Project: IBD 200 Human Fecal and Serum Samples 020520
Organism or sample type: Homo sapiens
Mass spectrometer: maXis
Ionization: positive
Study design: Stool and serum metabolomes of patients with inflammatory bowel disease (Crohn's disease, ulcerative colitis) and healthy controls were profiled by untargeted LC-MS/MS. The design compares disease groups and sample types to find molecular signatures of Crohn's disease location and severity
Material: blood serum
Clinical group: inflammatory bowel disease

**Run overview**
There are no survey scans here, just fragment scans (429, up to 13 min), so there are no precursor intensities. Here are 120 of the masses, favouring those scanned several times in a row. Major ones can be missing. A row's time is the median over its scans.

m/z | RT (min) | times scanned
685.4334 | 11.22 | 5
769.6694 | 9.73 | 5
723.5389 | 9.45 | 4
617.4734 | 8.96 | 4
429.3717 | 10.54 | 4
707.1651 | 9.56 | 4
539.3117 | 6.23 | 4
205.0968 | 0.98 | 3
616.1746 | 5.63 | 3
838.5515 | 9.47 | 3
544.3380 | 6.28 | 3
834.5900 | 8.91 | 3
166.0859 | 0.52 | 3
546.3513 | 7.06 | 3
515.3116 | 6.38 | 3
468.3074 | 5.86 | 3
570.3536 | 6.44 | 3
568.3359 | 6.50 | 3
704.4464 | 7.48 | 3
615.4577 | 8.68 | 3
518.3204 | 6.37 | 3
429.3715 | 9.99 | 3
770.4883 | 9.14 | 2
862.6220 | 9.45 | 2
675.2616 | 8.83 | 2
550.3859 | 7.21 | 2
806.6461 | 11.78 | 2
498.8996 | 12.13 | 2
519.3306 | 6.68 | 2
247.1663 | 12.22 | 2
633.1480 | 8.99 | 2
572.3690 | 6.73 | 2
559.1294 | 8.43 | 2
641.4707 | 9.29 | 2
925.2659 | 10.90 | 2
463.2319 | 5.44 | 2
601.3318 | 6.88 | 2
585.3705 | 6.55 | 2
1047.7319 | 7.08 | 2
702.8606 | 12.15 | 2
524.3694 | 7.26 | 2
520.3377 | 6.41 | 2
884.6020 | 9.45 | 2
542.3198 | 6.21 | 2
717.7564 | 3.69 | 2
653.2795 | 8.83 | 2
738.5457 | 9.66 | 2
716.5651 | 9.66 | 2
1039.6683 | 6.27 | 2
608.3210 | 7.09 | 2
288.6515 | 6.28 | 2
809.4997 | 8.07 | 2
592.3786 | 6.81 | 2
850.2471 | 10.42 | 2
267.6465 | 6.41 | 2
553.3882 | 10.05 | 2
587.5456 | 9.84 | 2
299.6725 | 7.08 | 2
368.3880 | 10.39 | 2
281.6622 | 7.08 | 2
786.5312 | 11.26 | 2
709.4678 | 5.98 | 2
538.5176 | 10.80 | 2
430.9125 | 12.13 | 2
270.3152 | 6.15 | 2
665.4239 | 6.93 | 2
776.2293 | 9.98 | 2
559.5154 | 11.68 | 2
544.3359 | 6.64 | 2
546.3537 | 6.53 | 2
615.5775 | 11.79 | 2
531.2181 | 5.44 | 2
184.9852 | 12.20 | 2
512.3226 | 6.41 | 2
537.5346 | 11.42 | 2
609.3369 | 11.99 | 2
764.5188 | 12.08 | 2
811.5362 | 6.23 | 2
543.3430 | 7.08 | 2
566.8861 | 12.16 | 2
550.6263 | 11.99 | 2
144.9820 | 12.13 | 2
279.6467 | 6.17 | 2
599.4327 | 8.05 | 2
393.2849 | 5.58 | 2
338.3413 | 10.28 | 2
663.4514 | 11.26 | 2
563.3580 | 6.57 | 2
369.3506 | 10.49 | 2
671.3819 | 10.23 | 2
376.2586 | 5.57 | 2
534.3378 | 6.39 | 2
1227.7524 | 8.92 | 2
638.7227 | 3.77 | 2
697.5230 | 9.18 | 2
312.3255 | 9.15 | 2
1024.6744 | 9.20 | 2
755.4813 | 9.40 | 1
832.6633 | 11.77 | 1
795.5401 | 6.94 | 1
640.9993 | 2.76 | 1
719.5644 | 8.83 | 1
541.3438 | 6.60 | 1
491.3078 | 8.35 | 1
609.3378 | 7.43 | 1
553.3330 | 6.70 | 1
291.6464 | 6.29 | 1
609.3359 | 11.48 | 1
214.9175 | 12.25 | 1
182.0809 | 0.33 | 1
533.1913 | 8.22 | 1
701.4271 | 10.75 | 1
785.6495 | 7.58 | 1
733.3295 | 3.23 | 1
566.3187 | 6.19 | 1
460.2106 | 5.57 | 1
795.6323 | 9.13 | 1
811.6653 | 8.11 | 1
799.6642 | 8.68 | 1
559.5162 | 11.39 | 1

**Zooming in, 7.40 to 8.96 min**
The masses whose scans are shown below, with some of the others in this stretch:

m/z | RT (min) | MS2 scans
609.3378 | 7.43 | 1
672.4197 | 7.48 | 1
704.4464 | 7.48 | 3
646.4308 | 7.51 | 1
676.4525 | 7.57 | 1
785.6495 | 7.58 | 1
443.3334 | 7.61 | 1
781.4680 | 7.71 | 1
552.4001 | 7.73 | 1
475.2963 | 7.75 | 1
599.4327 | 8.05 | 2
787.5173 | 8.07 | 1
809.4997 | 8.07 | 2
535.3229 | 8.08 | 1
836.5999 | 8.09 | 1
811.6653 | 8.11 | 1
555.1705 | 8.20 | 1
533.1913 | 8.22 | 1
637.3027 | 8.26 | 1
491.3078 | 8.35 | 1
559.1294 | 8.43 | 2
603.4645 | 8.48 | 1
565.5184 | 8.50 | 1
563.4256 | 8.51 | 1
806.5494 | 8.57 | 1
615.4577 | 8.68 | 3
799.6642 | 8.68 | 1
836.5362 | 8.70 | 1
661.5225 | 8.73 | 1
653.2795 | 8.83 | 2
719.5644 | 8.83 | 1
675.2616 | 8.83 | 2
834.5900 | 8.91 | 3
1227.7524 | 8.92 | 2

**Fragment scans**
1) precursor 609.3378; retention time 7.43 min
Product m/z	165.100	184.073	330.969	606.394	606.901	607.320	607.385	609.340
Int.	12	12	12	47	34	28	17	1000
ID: Ion formula C34H50NaO8+; adduct and structure open. This ion alone may not settle the call.

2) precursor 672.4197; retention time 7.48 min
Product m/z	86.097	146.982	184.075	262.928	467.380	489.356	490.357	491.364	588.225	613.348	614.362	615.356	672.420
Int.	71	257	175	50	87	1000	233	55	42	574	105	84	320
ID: Lipid PC 25:1;O (C33H64NO9P, [M+Na]+); chains and positions are not fixed.
Peak assignments: 86.097 C5H12N+; 146.982 C2H5NaO4P+; 489.356 C28H50NaO5+; 491.364 C28H53NaO3P+; 613.348 C30H55NaO9P+ (loss of C3H9N); 672.420 precursor

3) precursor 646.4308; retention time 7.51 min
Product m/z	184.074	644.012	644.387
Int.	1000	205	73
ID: Tentative formulas, best first: C37H60NO8+, score 0.09.

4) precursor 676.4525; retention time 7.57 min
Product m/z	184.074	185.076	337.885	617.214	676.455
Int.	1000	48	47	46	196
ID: Tentative composition C35H67NO9P+. Likely class: Glycerophospholipids.
Peak assignments: 184.074 C5H15NO4P+; 676.455 precursor

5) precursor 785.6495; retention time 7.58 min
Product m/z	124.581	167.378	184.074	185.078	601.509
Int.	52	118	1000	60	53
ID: Ion C45H90N2O6P+, likely [M+H]+ of C45H89N2O6P; structure open.
Peak assignments: 184.074 C5H15NO4P+; 601.509 C34H70N2O4P+

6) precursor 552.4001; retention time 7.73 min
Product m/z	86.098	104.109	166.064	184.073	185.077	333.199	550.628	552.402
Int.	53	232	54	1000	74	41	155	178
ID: lysophosphatidylcholine; LPC 20:0; C28H58NO7P; [M+H]+. Branching and the place of the chain on the backbone are not determined.
Peak assignments: 166.064 C5H13NO3P+; 184.073 C5H15NO4P+; 552.402 precursor

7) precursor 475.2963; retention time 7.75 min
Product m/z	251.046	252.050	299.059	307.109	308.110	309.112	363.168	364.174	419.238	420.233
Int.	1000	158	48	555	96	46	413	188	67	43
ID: Tentative composition C28H44O4P+. This spectrum alone may not be enough to confirm it.

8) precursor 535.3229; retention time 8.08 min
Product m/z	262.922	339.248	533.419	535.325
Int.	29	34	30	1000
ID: Tentative composition C28H48NaO8+. This ion alone may not settle the call.

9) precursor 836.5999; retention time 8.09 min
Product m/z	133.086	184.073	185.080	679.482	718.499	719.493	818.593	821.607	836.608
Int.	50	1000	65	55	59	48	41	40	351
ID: Tentative composition C44H87NO11P+.
Peak assignments: 818.593 C44H85NO10P+ (loss of H2O); 836.608 precursor

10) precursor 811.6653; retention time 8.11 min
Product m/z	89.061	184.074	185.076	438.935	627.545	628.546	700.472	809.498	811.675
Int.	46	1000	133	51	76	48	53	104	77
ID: [M+H]+ of SM 42:3;O2, C47H91N2O6P (rule-based lipid annotation).
Peak assignments: 184.074 C5H15NO4P+; 628.546 C37H75NO4P+; 811.675 precursor

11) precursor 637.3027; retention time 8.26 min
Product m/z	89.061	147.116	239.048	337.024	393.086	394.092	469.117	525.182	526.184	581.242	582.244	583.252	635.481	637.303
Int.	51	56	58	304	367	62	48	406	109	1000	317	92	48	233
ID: Tentative formulas, best first: C33H49O10S+, score 0.10. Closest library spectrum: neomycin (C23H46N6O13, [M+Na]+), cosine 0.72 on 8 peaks; too weak to name it.

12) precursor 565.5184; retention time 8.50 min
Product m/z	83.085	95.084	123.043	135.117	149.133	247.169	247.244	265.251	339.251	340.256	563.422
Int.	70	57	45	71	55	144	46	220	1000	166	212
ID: Tentative composition C36H69O4+.

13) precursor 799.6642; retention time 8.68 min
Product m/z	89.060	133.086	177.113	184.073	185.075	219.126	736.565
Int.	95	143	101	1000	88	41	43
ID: [M+H]+ of SM 41:2;O2, C46H91N2O6P (rule-based lipid annotation).
Peak assignments: 184.073 C5H15NO4P+

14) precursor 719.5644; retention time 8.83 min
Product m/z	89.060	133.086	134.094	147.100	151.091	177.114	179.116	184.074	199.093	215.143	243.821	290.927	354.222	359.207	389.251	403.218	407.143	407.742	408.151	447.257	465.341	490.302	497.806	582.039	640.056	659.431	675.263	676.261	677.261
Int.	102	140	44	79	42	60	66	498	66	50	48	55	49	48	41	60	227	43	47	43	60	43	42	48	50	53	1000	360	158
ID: Low-mass fragments fit 133.086 C6H13O3+, 89.060 C4H9O2+.

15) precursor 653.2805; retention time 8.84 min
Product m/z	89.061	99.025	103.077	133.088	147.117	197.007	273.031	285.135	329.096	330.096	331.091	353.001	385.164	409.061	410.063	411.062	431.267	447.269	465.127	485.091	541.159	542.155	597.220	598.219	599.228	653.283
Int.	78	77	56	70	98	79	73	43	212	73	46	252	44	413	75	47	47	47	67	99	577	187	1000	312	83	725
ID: Mass differences fit C4H8 to 597.220. Low-mass fragments fit 147.117 C11H15+.

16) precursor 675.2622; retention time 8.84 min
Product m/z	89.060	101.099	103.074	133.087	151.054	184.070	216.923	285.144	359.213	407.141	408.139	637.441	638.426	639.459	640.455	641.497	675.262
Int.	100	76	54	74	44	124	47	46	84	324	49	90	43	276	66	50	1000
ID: Low-mass fragments fit 133.087 C6H13O3+, 89.060 C4H9O2+. Often a marker: 133.087 (polyethylene glycol unit), 89.060 (polyethylene glycol unit); isomers are possible.

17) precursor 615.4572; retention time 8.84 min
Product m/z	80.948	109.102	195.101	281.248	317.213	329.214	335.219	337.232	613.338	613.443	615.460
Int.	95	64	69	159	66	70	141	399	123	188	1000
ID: Tentative composition C36H64NaO6+.

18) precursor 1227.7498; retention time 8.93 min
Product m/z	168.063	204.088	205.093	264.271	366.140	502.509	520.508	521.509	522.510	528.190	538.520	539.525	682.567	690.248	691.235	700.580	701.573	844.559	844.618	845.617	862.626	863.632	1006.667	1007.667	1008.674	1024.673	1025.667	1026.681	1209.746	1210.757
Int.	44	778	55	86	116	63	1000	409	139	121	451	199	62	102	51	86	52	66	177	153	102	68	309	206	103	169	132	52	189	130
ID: Ion formula C60H111N2O23+; adduct and structure open.

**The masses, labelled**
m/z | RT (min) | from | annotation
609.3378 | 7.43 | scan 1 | probably C34H50NaO8+
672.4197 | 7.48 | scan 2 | PC 25:1;O, C33H64NO9P [M+Na]+
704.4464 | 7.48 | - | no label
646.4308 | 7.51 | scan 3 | no label
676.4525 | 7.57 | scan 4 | tentatively C35H67NO9P+
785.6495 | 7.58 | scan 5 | probably C45H89N2O6P [M+H]+
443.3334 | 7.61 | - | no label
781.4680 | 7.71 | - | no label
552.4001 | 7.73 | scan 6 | LPC 20:0, C28H58NO7P [M+H]+
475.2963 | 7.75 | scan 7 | tentatively C28H44O4P+
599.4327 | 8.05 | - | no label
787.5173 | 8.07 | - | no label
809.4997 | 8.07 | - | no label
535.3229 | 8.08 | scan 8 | tentatively C28H48NaO8+
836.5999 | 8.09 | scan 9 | tentatively C44H87NO11P+
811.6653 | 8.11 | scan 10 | SM 42:3;O2, C47H91N2O6P [M+H]+
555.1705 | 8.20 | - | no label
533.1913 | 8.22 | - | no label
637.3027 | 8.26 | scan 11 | no label
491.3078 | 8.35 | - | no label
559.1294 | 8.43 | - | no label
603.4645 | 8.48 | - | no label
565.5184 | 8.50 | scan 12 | tentatively C36H69O4+
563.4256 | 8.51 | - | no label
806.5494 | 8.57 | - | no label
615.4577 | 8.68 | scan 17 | tentatively C36H64NaO6+
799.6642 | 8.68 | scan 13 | SM 41:2;O2, C46H91N2O6P [M+H]+
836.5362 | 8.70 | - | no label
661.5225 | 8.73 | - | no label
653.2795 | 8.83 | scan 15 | no label
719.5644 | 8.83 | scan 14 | no label
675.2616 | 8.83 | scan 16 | no label
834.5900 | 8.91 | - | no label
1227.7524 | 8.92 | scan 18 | probably C60H111N2O23+